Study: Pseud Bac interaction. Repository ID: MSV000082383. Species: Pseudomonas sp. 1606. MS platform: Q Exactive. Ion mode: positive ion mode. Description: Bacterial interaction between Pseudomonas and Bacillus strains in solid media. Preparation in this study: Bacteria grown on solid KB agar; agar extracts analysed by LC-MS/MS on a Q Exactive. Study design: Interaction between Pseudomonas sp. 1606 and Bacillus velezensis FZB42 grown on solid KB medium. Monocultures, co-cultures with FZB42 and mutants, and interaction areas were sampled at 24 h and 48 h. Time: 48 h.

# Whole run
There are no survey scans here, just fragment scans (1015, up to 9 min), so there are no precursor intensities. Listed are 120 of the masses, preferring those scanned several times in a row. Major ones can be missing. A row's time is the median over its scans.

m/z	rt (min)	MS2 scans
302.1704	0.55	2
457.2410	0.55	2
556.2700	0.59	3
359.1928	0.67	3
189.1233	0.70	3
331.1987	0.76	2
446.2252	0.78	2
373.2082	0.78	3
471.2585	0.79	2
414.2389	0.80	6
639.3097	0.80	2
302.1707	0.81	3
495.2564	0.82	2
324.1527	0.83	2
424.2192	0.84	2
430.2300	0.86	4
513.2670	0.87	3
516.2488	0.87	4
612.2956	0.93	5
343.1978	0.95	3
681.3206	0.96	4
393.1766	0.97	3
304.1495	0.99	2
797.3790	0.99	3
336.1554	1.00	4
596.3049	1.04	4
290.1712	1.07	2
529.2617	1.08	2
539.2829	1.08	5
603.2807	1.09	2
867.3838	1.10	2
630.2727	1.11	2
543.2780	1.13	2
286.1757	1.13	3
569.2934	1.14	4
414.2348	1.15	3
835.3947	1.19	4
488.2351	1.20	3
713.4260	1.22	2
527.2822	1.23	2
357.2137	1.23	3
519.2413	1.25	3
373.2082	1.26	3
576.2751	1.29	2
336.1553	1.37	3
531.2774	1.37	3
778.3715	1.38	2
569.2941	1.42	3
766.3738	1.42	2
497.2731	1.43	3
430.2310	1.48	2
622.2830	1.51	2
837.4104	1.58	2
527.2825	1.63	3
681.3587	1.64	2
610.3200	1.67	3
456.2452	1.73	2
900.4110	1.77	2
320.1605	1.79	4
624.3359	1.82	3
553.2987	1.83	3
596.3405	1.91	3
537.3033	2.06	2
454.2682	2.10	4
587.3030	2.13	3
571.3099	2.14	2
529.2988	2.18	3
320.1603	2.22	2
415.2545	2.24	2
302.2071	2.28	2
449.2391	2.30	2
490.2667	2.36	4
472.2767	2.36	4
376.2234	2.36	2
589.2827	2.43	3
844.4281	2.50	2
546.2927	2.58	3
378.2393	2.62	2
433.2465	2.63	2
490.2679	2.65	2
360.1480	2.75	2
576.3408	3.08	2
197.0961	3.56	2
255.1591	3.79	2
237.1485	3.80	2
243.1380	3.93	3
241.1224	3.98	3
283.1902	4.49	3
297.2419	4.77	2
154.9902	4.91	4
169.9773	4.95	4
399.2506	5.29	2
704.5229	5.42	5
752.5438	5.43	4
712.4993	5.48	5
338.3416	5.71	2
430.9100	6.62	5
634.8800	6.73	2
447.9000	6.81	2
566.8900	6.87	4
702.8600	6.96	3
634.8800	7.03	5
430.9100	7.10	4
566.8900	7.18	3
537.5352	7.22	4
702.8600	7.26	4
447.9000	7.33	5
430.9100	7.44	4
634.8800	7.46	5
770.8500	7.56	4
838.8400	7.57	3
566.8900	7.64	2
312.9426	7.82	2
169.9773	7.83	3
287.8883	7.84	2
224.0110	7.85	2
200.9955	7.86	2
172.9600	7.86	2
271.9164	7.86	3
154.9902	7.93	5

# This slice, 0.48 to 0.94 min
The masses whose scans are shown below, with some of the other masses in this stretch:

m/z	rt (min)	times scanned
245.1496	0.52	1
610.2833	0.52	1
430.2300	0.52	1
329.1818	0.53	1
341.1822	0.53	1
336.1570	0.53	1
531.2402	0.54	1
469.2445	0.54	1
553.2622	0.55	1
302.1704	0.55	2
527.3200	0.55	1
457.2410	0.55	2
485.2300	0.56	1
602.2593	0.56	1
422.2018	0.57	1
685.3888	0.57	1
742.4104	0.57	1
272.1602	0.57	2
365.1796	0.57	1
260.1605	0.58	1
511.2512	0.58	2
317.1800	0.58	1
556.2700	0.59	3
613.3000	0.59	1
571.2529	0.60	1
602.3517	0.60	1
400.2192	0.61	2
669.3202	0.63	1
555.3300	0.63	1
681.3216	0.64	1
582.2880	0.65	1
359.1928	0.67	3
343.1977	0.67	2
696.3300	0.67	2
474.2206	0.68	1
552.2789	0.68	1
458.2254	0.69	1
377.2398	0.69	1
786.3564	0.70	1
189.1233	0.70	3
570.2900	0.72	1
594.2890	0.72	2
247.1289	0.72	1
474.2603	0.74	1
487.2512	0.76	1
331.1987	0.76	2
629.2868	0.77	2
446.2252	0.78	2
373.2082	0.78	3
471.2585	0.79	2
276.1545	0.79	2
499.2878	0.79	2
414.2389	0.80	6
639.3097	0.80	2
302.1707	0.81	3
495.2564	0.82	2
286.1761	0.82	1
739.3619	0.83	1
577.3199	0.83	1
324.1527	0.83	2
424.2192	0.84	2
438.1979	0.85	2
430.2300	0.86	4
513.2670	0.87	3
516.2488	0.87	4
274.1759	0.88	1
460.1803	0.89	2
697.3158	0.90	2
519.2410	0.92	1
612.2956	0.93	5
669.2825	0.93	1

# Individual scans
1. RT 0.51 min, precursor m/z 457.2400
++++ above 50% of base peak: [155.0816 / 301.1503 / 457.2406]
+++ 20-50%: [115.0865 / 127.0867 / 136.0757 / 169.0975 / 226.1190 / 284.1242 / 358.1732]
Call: Tentative composition C19H33N6O7+.
Peaks:
- 457.2406 = precursor
- 358.1732 = C14H24N5O6+
- 301.1503 = C12H21N4O5+
- 284.1242 = C12H18N3O5+
- 226.1190 = C10H16N3O3+
- 169.0975 = C8H13N2O2+
- 155.0816 = C7H11N2O2+
- 136.0757 = C8H10NO+
- 127.0867 = C6H11N2O+
- 115.0865 = C5H11N2O+
Ranked candidates for C19H32N6O7 [M+H]+:
- CC(NC(=O)C1CCCN1C(=O)CNC(=O)C(N)C(C)C)C(=O)NC(CC(N)=O)C(=O)O (in silico) (0.11)
- CC(NC(=O)C(CC(N)=O)NC(=O)C1CCCN1C(=O)CNC(=O)C(N)C(C)C)C(=O)O (in silico) (0.06)
- CC(C)C(N)C(=O)NC(CCC(N)=O)C(=O)N1CCCC1C(=O)NCC(=O)NCC(=O)O (0.03)
- none of these (0.80)

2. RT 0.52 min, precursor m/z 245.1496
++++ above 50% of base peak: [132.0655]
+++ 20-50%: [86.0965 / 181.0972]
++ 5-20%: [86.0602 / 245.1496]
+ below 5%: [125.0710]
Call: Tentatively CC(C)CC(N)C(=O)N1CC(O)CC1C(=O)O or a related isomer (C11H20N2O4, [M+H]+). Likely class: Carboxylic acids and derivatives.
Peaks:
- 245.1496 = precursor
- 181.0972 = C9H13N2O2+
- 132.0655 = C5H10NO3+
- 86.0965 = C5H12N+
- 86.0602 = C4H8NO+

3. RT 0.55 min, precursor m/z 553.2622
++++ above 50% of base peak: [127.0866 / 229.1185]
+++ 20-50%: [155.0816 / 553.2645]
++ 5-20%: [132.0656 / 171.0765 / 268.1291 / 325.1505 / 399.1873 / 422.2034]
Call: Tentatively NCC(=O)N1CCCC1C(=O)N1CC(O)CC1C(=O)NCC(=O)N1CCCC1C(=O)N1CC(O)CC1C(=O)O or a related isomer (C24H36N6O9, [M+H]+). Likely class: Carboxylic acids and derivatives.
Peaks:
- 553.2645 = precursor
- 422.2034 = C19H28N5O6+
- 399.1873 = C17H27N4O7+
- 268.1291 = C12H18N3O4+
- 229.1185 = C10H17N2O4+
- 171.0765 = C7H11N2O3+
- 155.0816 = C7H11N2O2+
- 132.0656 = C5H10NO3+
- 127.0866 = C6H11N2O+

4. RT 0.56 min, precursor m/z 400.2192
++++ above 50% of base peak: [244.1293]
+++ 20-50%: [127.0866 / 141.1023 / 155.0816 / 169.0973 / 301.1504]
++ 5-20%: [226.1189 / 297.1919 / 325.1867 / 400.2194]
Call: C17H30N5O6+; most likely C17H29N5O6 as [M+H]+. No structure assigned. Likely class: Polypeptides.
Peaks:
- 400.2194 = precursor
- 325.1867 = C15H25N4O4+
- 301.1504 = C12H21N4O5+
- 297.1919 = C14H25N4O3+
- 244.1293 = C10H18N3O4+
- 226.1189 = C10H16N3O3+
- 169.0973 = C8H13N2O2+
- 155.0816 = C7H11N2O2+
- 141.1023 = C7H13N2O+
- 127.0866 = C6H11N2O+
Ranked candidates for C17H29N5O6 [M+H]+:
- CC(NC(=O)C1CCCN1C(=O)CNC(=O)C(N)C(C)C)C(=O)NCC(=O)O (in silico) (0.23)
- none of these (0.77)

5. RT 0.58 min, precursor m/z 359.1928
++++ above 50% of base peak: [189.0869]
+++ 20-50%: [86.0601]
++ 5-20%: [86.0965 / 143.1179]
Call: C15H27N4O6+; most likely C15H26N4O6 as [M+H]+. No structure assigned.
Peaks:
- 189.0869 = C7H13N2O4+
- 143.1179 = C7H15N2O+
- 86.0965 = C5H12N+
- 86.0601 = C4H8NO+
Ranked candidates for C15H26N4O6 [M+H]+:
- CC(C)CC(NC(=O)CN)C(=O)N1CC(O)CC1C(=O)NCC(=O)O (in silico) (0.10)
- CCC(C)C(NC(=O)CN)C(=O)N1CC(O)CC1C(=O)NCC(=O)O (in silico) (0.04)
- none of these (0.86)

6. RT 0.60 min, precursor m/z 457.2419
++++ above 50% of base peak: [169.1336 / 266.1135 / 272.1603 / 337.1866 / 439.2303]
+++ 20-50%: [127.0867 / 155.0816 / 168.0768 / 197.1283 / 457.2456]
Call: C19H33N6O7+; most likely C19H32N6O7 as [M+H]+. No structure assigned.
Peaks:
- 457.2456 = precursor
- 439.2303 = C19H31N6O6+
- 337.1866 = C16H25N4O4+
- 272.1603 = C12H22N3O4+
- 266.1135 = C12H16N3O4+
- 197.1283 = C10H17N2O2+
- 169.1336 = C9H17N2O+
- 168.0768 = C7H10N3O2+
- 155.0816 = C7H11N2O2+
- 127.0867 = C6H11N2O+
Ranked candidates for C19H32N6O7 [M+H]+:
- CC(C)C(NC(=O)C1CCCN1C(=O)CNC(=O)C(N)CCC(N)=O)C(=O)NCC(=O)O (in silico) (0.16)
- none of these (0.84)

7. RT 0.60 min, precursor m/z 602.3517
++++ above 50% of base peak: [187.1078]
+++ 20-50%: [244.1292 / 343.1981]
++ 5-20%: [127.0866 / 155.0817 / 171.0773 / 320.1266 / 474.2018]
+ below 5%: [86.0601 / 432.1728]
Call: By mass alone: 155.0817 C7H11N2O2+, 127.0866 C6H11N2O+.

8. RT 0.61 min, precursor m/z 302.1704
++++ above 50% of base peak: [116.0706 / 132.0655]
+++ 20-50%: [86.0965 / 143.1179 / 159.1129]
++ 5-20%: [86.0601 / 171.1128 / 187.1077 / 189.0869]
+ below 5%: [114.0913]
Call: C13H24N3O5+; most likely C13H23N3O5 as [M+H]+. No structure assigned. Likely class: Carboxylic acids and derivatives.
Peaks:
- 189.0869 = C7H13N2O4+
- 187.1077 = C8H15N2O3+
- 171.1128 = C8H15N2O2+
- 159.1129 = C7H15N2O2+
- 143.1179 = C7H15N2O+
- 132.0655 = C5H10NO3+
- 116.0706 = C5H10NO2+
- 86.0965 = C5H12N+
- 86.0601 = C4H8NO+
Ranked candidates for C13H23N3O5 [M+H]+:
- CC(C)CC(NC(=O)CN)C(=O)N1CC(O)CC1C(=O)O (0.27)
- CCC(C)C(NC(=O)CN)C(=O)N1CC(O)CC1C(=O)O (in silico) (0.06)
- none of these (0.67)

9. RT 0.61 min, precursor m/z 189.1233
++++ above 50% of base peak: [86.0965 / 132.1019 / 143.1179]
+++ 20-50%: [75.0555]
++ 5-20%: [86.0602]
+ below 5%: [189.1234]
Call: C8H17N2O3+; most likely C8H16N2O3 as [M+H]+. No structure assigned.
Peaks:
- 189.1234 = precursor
- 143.1179 = C7H15N2O+
- 132.1019 = C6H14NO2+
- 86.0965 = C5H12N+
- 86.0602 = C4H8NO+
- 75.0555 = C2H7N2O+
Ranked candidates for C8H16N2O3 [M+H]+:
- Gly-Ile, CCC(C)C(NC(=O)CN)C(=O)O (0.15)
- Gly-Leu, CC(C)CC(NC(=O)CN)C(=O)O (0.12)
- none of these (0.73)

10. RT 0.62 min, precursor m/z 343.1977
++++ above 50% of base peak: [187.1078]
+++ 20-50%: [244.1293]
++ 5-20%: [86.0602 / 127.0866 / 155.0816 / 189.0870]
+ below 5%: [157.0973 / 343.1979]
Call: C15H27N4O5+; most likely C15H26N4O5 as [M+H]+. No structure assigned. Likely class: Polypeptides.
Peaks:
- 343.1979 = precursor
- 244.1293 = C10H18N3O4+
- 189.0870 = C7H13N2O4+
- 187.1078 = C8H15N2O3+
- 155.0816 = C7H11N2O2+
- 127.0866 = C6H11N2O+
- 86.0602 = C4H8NO+
Ranked candidates for C15H26N4O5 [M+H]+:
- CC(NC(=O)C1CCCN1C(=O)CNC(=O)C(N)C(C)C)C(=O)O (in silico) (0.22)
- none of these (0.78)

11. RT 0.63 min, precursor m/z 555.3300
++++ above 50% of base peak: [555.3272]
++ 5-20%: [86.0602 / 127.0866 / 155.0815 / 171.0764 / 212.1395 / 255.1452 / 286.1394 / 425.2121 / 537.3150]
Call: By mass alone: 171.0764 C7H11N2O3+, 155.0815 C7H11N2O2+, 127.0866 C6H11N2O+, 86.0602 C4H8NO+.

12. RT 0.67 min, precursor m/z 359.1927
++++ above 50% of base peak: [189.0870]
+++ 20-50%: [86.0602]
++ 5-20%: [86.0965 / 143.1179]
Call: C15H27N4O6+; most likely C15H26N4O6 as [M+H]+. No structure assigned.
Peaks:
- 189.0870 = C7H13N2O4+
- 143.1179 = C7H15N2O+
- 86.0965 = C5H12N+
- 86.0602 = C4H8NO+
Ranked candidates for C15H26N4O6 [M+H]+:
- CC(C)CC(NC(=O)CN)C(=O)N1CC(O)CC1C(=O)NCC(=O)O (in silico) (0.10)
- CCC(C)C(NC(=O)CN)C(=O)N1CC(O)CC1C(=O)NCC(=O)O (in silico) (0.04)
- none of these (0.86)

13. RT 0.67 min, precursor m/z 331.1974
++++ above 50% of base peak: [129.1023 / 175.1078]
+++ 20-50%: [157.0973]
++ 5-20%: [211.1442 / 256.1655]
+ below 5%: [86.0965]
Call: C14H27N4O5+; most likely C14H26N4O5 as [M+H]+. No structure assigned.
Peaks:
- 256.1655 = C12H22N3O3+
- 211.1442 = C11H19N2O2+
- 175.1078 = C7H15N2O3+
- 157.0973 = C7H13N2O2+
- 129.1023 = C6H13N2O+
- 86.0965 = C5H12N+
Ranked candidates for C14H26N4O5 [M+H]+:
- CC(C)C(NC(=O)CN)C(=O)NC(C(=O)NCC(=O)O)C(C)C (in silico) (0.15)
- none of these (0.85)

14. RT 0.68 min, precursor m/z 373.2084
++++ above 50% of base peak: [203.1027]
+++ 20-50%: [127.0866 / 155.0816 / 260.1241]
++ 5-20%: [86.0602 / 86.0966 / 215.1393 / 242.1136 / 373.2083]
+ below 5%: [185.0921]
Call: C16H29N4O6+; most likely C16H28N4O6 as [M+H]+. No structure assigned. Likely class: Polypeptides.
Peaks:
- 373.2083 = precursor
- 260.1241 = C10H18N3O5+
- 242.1136 = C10H16N3O4+
- 215.1393 = C10H19N2O3+
- 203.1027 = C8H15N2O4+
- 185.0921 = C8H13N2O3+
- 155.0816 = C7H11N2O2+
- 127.0866 = C6H11N2O+
- 86.0966 = C5H12N+
- 86.0602 = C4H8NO+
Ranked candidates for C16H28N4O6 [M+H]+:
- CCC(C)C(N)C(=O)NCC(=O)N1CCCC1C(=O)NC(CO)C(=O)O (in silico) (0.08)
- CC(C)CC(N)C(=O)NCC(=O)N1CCCC1C(=O)NC(CO)C(=O)O (in silico) (0.08)
- none of these (0.84)

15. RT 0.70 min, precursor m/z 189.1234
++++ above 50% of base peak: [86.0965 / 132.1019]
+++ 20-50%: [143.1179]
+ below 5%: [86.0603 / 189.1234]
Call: C8H17N2O3+; most likely C8H16N2O3 as [M+H]+. No structure assigned. Likely class: Carboxylic acids and derivatives.
Peaks:
- 189.1234 = precursor
- 143.1179 = C7H15N2O+
- 132.1019 = C6H14NO2+
- 86.0965 = C5H12N+
Ranked candidates for C8H16N2O3 [M+H]+:
- Gly-Ile, CCC(C)C(NC(=O)CN)C(=O)O (0.16)
- Gly-Leu, CC(C)CC(NC(=O)CN)C(=O)O (0.12)
- none of these (0.72)

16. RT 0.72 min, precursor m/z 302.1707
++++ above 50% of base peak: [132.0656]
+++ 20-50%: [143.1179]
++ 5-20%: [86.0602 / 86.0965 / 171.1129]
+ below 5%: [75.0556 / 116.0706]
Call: C13H24N3O5+; most likely C13H23N3O5 as [M+H]+. No structure assigned. Likely class: Carboxylic acids and derivatives.
Peaks:
- 171.1129 = C8H15N2O2+
- 143.1179 = C7H15N2O+
- 132.0656 = C5H10NO3+
- 86.0965 = C5H12N+
- 86.0602 = C4H8NO+
- 75.0556 = C2H7N2O+
Ranked candidates for C13H23N3O5 [M+H]+:
- CC(C)CC(NC(=O)CN)C(=O)N1CC(O)CC1C(=O)O (0.27)
- CCC(C)C(NC(=O)CN)C(=O)N1CC(O)CC1C(=O)O (in silico) (0.06)
- none of these (0.67)

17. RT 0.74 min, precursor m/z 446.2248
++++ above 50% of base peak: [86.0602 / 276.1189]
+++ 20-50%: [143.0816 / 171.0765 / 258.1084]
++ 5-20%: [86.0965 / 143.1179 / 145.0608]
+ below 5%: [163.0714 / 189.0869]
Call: C18H32N5O8+; most likely C18H31N5O8 as [M+H]+. No structure assigned.
Peaks:
- 276.1189 = C10H18N3O6+
- 258.1084 = C10H16N3O5+
- 171.0765 = C7H11N2O3+
- 145.0608 = C5H9N2O3+
- 143.1179 = C7H15N2O+
- 143.0816 = C6H11N2O2+
- 86.0965 = C5H12N+
- 86.0602 = C4H8NO+
Ranked candidates for C18H31N5O8 [M+H]+:
- CC(C)CC(NC(=O)CN)C(=O)N1CC(O)CC1C(=O)NCC(=O)NC(CO)C(=O)O (in silico) (0.07)
- CCC(C)C(NC(=O)CN)C(=O)N1CC(O)CC1C(=O)NCC(=O)NC(CO)C(=O)O (in silico) (0.04)
- none of these (0.89)

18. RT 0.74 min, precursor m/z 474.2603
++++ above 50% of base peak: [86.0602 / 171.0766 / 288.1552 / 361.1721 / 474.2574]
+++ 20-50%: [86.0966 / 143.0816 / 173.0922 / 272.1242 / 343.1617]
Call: By mass alone: 173.0922 C7H13N2O3+, 171.0766 C7H11N2O3+, 143.0816 C6H11N2O2+, 86.0966 C5H12N+, 86.0602 C4H8NO+. Often a marker: 86.0966 (leucine or isoleucine immonium); isomers are possible.

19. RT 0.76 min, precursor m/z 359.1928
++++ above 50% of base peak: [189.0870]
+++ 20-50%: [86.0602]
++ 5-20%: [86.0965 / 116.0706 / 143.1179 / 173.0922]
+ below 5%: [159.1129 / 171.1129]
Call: C15H27N4O6+; most likely C15H26N4O6 as [M+H]+. No structure assigned.
Peaks:
- 189.0870 = C7H13N2O4+
- 173.0922 = C7H13N2O3+
- 143.1179 = C7H15N2O+
- 116.0706 = C5H10NO2+
- 86.0965 = C5H12N+
- 86.0602 = C4H8NO+
Ranked candidates for C15H26N4O6 [M+H]+:
- CC(C)CC(NC(=O)CN)C(=O)N1CC(O)CC1C(=O)NCC(=O)O (in silico) (0.10)
- CCC(C)C(NC(=O)CN)C(=O)N1CC(O)CC1C(=O)NCC(=O)O (in silico) (0.04)
- none of these (0.86)

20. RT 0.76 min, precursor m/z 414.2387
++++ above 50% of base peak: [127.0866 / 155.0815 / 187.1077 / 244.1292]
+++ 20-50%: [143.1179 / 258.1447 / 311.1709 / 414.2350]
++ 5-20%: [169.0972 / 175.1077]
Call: Formula only (level 4): ion C23H32N3O4+; adduct uncertain.
Peaks:
- 414.2350 = precursor
- 258.1447 = C11H20N3O4+
- 244.1292 = C10H18N3O4+
- 187.1077 = C8H15N2O3+
- 175.1077 = C7H15N2O3+
- 169.0972 = C8H13N2O2+
- 155.0815 = C7H11N2O2+
- 143.1179 = C7H15N2O+
- 127.0866 = C6H11N2O+

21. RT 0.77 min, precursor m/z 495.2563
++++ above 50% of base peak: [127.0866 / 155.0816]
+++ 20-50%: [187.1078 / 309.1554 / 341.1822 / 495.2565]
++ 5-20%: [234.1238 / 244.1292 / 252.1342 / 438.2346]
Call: C22H35N6O7+; most likely C22H34N6O7 as [M+H]+. No structure assigned. Likely class: Polypeptides.
Peaks:
- 495.2565 = precursor
- 438.2346 = C20H32N5O6+
- 341.1822 = C15H25N4O5+
- 309.1554 = C14H21N4O4+
- 252.1342 = C12H18N3O3+
- 244.1292 = C10H18N3O4+
- 234.1238 = C12H16N3O2+
- 187.1078 = C8H15N2O3+
- 155.0816 = C7H11N2O2+
- 127.0866 = C6H11N2O+
Ranked candidates for C22H34N6O7 [M+H]+:
- CC(NC(=O)C1CCCN1C(=O)CNC(=O)C1CCCN1C(=O)C1CCCN1C(=O)CN)C(=O)O (in silico) (0.20)
- none of these (0.80)

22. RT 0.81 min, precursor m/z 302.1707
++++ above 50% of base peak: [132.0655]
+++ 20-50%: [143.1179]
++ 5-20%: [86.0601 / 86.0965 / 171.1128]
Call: C13H24N3O5+; most likely C13H23N3O5 as [M+H]+. No structure assigned. Likely class: Carboxylic acids and derivatives.
Peaks:
- 171.1128 = C8H15N2O2+
- 143.1179 = C7H15N2O+
- 132.0655 = C5H10NO3+
- 86.0965 = C5H12N+
- 86.0601 = C4H8NO+
Ranked candidates for C13H23N3O5 [M+H]+:
- CC(C)CC(NC(=O)CN)C(=O)N1CC(O)CC1C(=O)O (0.27)
- CCC(C)C(NC(=O)CN)C(=O)N1CC(O)CC1C(=O)O (in silico) (0.06)
- none of these (0.67)

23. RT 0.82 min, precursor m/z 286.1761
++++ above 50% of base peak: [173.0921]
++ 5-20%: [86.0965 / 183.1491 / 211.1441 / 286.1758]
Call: C13H24N3O4+; most likely C13H23N3O4 as [M+H]+. No structure assigned. Likely class: Carboxylic acids and derivatives.
Peaks:
- 286.1758 = precursor
- 211.1441 = C11H19N2O2+
- 183.1491 = C10H19N2O+
- 173.0921 = C7H13N2O3+
- 86.0965 = C5H12N+

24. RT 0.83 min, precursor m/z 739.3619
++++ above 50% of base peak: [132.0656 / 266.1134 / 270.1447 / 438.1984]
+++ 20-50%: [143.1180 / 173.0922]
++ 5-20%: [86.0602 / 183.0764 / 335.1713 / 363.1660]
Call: By mass alone: 173.0922 C7H13N2O3+, 143.1180 C7H15N2O+, 132.0656 C5H10NO3+, 86.0602 C4H8NO+. Formula candidates: C31H55N4O16+, score 0.12.

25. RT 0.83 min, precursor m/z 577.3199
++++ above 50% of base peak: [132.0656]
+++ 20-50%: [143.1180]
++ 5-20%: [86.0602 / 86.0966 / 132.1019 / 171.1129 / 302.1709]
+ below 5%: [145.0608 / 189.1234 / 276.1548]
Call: By mass alone: 171.1129 C8H15N2O2+, 143.1180 C7H15N2O+, 132.1019 C6H14NO2+, 132.0656 C5H10NO3+, 86.0966 C5H12N+, 86.0602 C4H8NO+. Formula candidates: C24H45N6O10+, score 0.29.

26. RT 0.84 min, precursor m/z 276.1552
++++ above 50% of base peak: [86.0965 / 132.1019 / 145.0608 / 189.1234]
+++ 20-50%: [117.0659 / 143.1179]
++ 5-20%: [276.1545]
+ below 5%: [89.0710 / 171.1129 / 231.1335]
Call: C11H22N3O5+; most likely C11H21N3O5 as [M+H]+. No structure assigned.
Peaks:
- 276.1545 = precursor
- 231.1335 = C10H19N2O4+
- 189.1234 = C8H17N2O3+
- 171.1129 = C8H15N2O2+
- 145.0608 = C5H9N2O3+
- 143.1179 = C7H15N2O+
- 132.1019 = C6H14NO2+
- 117.0659 = C4H9N2O2+
- 86.0965 = C5H12N+
Ranked candidates for C11H21N3O5 [M+H]+:
- Ser-Gly-Leu, CC(C)CC(NC(=O)CNC(=O)C(N)CO)C(=O)O (0.45)
- Ser-Gly-Ile, CCC(C)C(NC(=O)CNC(=O)C(N)CO)C(=O)O (0.05)
- none of these (0.50)

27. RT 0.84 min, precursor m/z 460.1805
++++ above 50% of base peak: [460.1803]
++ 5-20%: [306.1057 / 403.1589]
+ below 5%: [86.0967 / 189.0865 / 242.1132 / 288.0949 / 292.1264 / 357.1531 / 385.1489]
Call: C19H27N5NaO7+; most likely C19H27N5O7 as [M+Na]+. No structure assigned. Likely class: Polypeptides. This ion alone may not settle the call.
Peaks:
- 460.1803 = precursor
- 403.1589 = C17H24N4NaO6+
- 385.1489 = C17H22N4NaO5+
- 357.1531 = C16H22N4NaO4+
- 242.1132 = C10H16N3O4+
- 189.0865 = C7H13N2O4+
- 86.0967 = C5H12N+

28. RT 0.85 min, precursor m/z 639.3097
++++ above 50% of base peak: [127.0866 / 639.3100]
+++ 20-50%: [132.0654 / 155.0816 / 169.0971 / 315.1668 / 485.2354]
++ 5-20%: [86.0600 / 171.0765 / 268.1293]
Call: C27H43N8O10+; most likely C27H42N8O10 as [M+H]+. No structure assigned. Likely class: Polypeptides.
Peaks:
- 639.3100 = precursor
- 485.2354 = C20H33N6O8+
- 268.1293 = C12H18N3O4+
- 171.0765 = C7H11N2O3+
- 169.0971 = C8H13N2O2+
- 155.0816 = C7H11N2O2+
- 132.0654 = C5H10NO3+
- 127.0866 = C6H11N2O+
- 86.0600 = C4H8NO+
Ranked candidates for C27H42N8O10 [M+H]+:
- CC(NC(=O)CNC(=O)C(C)NC(=O)C1CCCN1C(=O)CNC(=O)C1CC(O)CN1C(=O)C1CCCN1C(=O)CN)C(=O)O (in silico) (0.15)
- none of these (0.85)

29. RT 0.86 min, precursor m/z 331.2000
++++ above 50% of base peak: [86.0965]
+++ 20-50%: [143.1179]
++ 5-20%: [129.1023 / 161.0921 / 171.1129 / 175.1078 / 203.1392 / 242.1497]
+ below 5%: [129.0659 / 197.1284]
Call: Tentative composition C14H27N4O5+.
Peaks:
- 242.1497 = C11H20N3O3+
- 203.1392 = C9H19N2O3+
- 197.1284 = C10H17N2O2+
- 175.1078 = C7H15N2O3+
- 171.1129 = C8H15N2O2+
- 161.0921 = C6H13N2O3+
- 143.1179 = C7H15N2O+
- 129.1023 = C6H13N2O+
- 129.0659 = C5H9N2O2+
- 86.0965 = C5H12N+

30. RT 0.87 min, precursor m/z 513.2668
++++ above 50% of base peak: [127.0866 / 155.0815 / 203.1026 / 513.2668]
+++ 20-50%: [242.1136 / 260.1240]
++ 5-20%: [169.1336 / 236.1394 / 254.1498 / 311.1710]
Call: [M+H]+ of C22H36N6O8; probably CC(C)C(NC(=O)C1CCCN1C(=O)CN)C(=O)NCC(=O)N1CCCC1C(=O)NC(CO)C(=O)O or a near isomer. Likely class: Polypeptides.
Peaks:
- 513.2668 = precursor
- 260.1240 = C10H18N3O5+
- 254.1498 = C12H20N3O3+
- 242.1136 = C10H16N3O4+
- 236.1394 = C12H18N3O2+
- 203.1026 = C8H15N2O4+
- 169.1336 = C9H17N2O+
- 155.0815 = C7H11N2O2+
- 127.0866 = C6H11N2O+

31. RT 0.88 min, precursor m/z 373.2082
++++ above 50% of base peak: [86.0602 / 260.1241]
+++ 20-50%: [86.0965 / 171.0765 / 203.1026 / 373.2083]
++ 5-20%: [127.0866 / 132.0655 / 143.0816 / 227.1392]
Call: C16H29N4O6+; most likely C16H28N4O6 as [M+H]+. No structure assigned. Likely class: Polypeptides.
Peaks:
- 373.2083 = precursor
- 260.1241 = C10H18N3O5+
- 227.1392 = C11H19N2O3+
- 203.1026 = C8H15N2O4+
- 171.0765 = C7H11N2O3+
- 143.0816 = C6H11N2O2+
- 132.0655 = C5H10NO3+
- 127.0866 = C6H11N2O+
- 86.0965 = C5H12N+
- 86.0602 = C4H8NO+
Ranked candidates for C16H28N4O6 [M+H]+:
- CCC(C)C(N)C(=O)NCC(=O)N1CCCC1C(=O)NC(CO)C(=O)O (in silico) (0.08)
- CC(C)CC(N)C(=O)NCC(=O)N1CCCC1C(=O)NC(CO)C(=O)O (in silico) (0.08)
- none of these (0.84)

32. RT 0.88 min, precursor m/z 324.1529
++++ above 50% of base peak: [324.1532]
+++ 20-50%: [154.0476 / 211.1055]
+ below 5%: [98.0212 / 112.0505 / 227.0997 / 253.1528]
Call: Appears at about the same time as scan 16, and the two masses fit one molecule, C13H23N3O5, as [M+H]+ there and [M+Na]+ here. So this ion is probably C13H23N3NaO5+.
Peaks:
- 324.1532 = precursor
- 227.0997 = C8H16N2NaO4+
- 211.1055 = C8H16N2NaO3+
- 154.0476 = C5H9NNaO3+
Ranked candidates for C13H23N3O5 [M+Na]+:
- CC(C)CC(NC(=O)CN)C(=O)N1CC(O)CC1C(=O)O (0.14)
- CCC(C)C(NC(=O)CN)C(=O)N1CC(O)CC1C(=O)O (in silico) (0.05)
- none of these (0.81)

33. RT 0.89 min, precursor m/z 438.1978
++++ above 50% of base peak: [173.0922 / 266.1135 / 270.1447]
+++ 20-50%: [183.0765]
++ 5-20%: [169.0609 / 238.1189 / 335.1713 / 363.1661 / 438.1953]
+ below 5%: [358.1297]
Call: Comes out with scan 27, and together they fit one molecule, C19H27N5O7, as [M+Na]+ there and [M+H]+ here. So this ion is probably C19H28N5O7+.
Peaks:
- 438.1953 = precursor
- 363.1661 = C17H23N4O5+
- 335.1713 = C16H23N4O4+
- 270.1447 = C12H20N3O4+
- 266.1135 = C12H16N3O4+
- 238.1189 = C11H16N3O3+
- 183.0765 = C8H11N2O3+
- 173.0922 = C7H13N2O3+
- 169.0609 = C7H9N2O3+
Ranked candidates for C19H27N5O7 [M+H]+:
- O=C(O)CNC(=O)C1CCCN1C(=O)C1CCCN1C(=O)CNC(=O)C1CCC(=O)N1 (in silico) (0.19)
- none of these (0.81)

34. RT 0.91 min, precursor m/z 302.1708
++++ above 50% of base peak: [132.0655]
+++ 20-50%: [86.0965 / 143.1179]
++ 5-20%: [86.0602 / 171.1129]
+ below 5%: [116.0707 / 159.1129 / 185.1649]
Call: C13H24N3O5+; most likely C13H23N3O5 as [M+H]+. No structure assigned. Likely class: Carboxylic acids and derivatives.
Peaks:
- 171.1129 = C8H15N2O2+
- 143.1179 = C7H15N2O+
- 132.0655 = C5H10NO3+
- 116.0707 = C5H10NO2+
- 86.0965 = C5H12N+
- 86.0602 = C4H8NO+
Ranked candidates for C13H23N3O5 [M+H]+:
- CC(C)CC(NC(=O)CN)C(=O)N1CC(O)CC1C(=O)O (0.27)
- CCC(C)C(NC(=O)CN)C(=O)N1CC(O)CC1C(=O)O (in silico) (0.06)
- none of these (0.67)

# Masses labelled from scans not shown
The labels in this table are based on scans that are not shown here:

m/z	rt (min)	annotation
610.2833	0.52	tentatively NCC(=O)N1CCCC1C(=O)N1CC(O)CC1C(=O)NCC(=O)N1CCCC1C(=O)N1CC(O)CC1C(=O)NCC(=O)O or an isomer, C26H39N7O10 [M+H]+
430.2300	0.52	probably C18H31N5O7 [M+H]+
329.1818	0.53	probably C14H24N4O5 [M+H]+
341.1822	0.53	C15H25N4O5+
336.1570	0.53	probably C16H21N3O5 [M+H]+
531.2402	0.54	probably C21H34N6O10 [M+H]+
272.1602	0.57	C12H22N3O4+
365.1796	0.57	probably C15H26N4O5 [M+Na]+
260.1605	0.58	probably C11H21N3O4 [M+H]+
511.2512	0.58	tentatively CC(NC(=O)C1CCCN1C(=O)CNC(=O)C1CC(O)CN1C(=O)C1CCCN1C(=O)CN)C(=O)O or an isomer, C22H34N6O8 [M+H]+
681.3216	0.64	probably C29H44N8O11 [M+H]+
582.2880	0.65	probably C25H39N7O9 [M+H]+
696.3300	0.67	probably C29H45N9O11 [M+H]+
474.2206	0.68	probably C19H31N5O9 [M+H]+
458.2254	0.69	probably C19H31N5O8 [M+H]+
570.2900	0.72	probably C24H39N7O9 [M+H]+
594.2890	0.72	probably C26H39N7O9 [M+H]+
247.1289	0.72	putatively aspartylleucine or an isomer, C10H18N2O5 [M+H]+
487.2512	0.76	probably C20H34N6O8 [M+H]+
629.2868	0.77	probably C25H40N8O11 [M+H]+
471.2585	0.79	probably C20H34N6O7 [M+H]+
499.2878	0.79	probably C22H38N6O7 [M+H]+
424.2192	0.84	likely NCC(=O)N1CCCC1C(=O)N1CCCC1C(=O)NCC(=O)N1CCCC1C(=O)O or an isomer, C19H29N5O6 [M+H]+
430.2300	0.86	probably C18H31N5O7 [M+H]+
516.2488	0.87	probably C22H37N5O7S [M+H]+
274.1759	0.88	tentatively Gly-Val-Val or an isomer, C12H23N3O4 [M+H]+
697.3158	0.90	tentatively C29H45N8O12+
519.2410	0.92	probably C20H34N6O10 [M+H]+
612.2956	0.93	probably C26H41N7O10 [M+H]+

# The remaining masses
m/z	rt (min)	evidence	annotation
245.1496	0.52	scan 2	tentatively CC(C)CC(N)C(=O)N1CC(O)CC1C(=O)O or an isomer, C11H20N2O4 [M+H]+
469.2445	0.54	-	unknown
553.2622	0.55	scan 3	tentatively NCC(=O)N1CCCC1C(=O)N1CC(O)CC1C(=O)NCC(=O)N1CCCC1C(=O)N1CC(O)CC1C(=O)O or an isomer, C24H36N6O9 [M+H]+
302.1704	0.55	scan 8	probably C13H23N3O5 [M+H]+
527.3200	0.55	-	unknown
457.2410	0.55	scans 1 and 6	probably C19H32N6O7 [M+H]+
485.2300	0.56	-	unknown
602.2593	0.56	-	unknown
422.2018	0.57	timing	probably [M+Na]+ of the molecule that gives 400.2192 (C17H29N5O6)
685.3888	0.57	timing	probably [2M+H]+ of the molecule that gives 365.1796 (C15H26N4O5)
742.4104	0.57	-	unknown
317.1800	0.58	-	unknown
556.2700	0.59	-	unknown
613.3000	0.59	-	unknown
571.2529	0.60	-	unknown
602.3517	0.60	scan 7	unknown
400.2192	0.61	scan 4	probably C17H29N5O6 [M+H]+
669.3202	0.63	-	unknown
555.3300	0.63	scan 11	unknown
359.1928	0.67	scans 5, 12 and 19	probably C15H26N4O6 [M+H]+
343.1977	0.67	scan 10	probably C15H26N4O5 [M+H]+
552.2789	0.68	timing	probably [M+H-H2O]+ of the molecule that gives 570.2900 (C24H39N7O9)
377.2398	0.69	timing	probably [2M+H]+ of the molecule that gives 189.1233 (C8H16N2O3)
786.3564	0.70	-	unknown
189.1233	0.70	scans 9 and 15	probably C8H16N2O3 [M+H]+
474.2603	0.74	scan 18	unknown
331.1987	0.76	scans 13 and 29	probably C14H26N4O5 [M+H]+
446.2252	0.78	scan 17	probably C18H31N5O8 [M+H]+
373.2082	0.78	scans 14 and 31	probably C16H28N4O6 [M+H]+
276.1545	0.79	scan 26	probably C11H21N3O5 [M+H]+
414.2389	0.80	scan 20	C23H32N3O4+
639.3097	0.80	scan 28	probably C27H42N8O10 [M+H]+
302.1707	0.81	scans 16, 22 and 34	probably C13H23N3O5 [M+H]+
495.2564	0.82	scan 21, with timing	probably [M+H-H2O]+ of the molecule that gives 513.2670 (C22H36N6O8)
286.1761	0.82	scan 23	probably C13H23N3O4 [M+H]+
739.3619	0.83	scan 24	unknown
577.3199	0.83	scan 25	unknown
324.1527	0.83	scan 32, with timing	probably [M+Na]+ of the molecule that gives 302.1707 (C13H23N3O5)
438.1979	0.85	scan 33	probably C19H27N5O7 [M+H]+
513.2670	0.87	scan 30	likely CC(C)C(NC(=O)C1CCCN1C(=O)CN)C(=O)NCC(=O)N1CCCC1C(=O)NC(CO)C(=O)O or an isomer, C22H36N6O8 [M+H]+
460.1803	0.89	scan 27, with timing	probably [M+Na]+ of the molecule that gives 438.1979 (C19H27N5O7)
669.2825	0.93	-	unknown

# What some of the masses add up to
- At 0.57 min, 2 masses probably come from one molecule, C15H26N4O5: 365.1796 [M+Na]+ and 685.3888 [2M+H]+.
- At 0.61 min, 2 masses probably come from one molecule, C17H29N5O6: 400.2192 [M+H]+ and 422.2018 [M+Na]+.
- At 0.70 min, 2 masses probably come from one molecule, C8H16N2O3: 189.1233 [M+H]+ and 377.2398 [2M+H]+.
- At 0.72 min, 2 masses probably come from one molecule, C24H39N7O9: 570.2900 [M+H]+ and 552.2789 [M+H-H2O]+.
- At 0.81 min, 2 masses probably come from one molecule, C13H23N3O5: 302.1707 [M+H]+ and 324.1527 [M+Na]+.
- At 0.85 min, 2 masses probably come from one molecule, C19H27N5O7: 438.1979 [M+H]+ and 460.1803 [M+Na]+.
- At 0.87 min, 2 masses probably come from one molecule, likely CC(C)C(NC(=O)C1CCCN1C(=O)CN)C(=O)NCC(=O)N1CCCC1C(=O)NC(CO)C(=O)O or an isomer (C22H36N6O8): 513.2670 [M+H]+ and 495.2564 [M+H-H2O]+.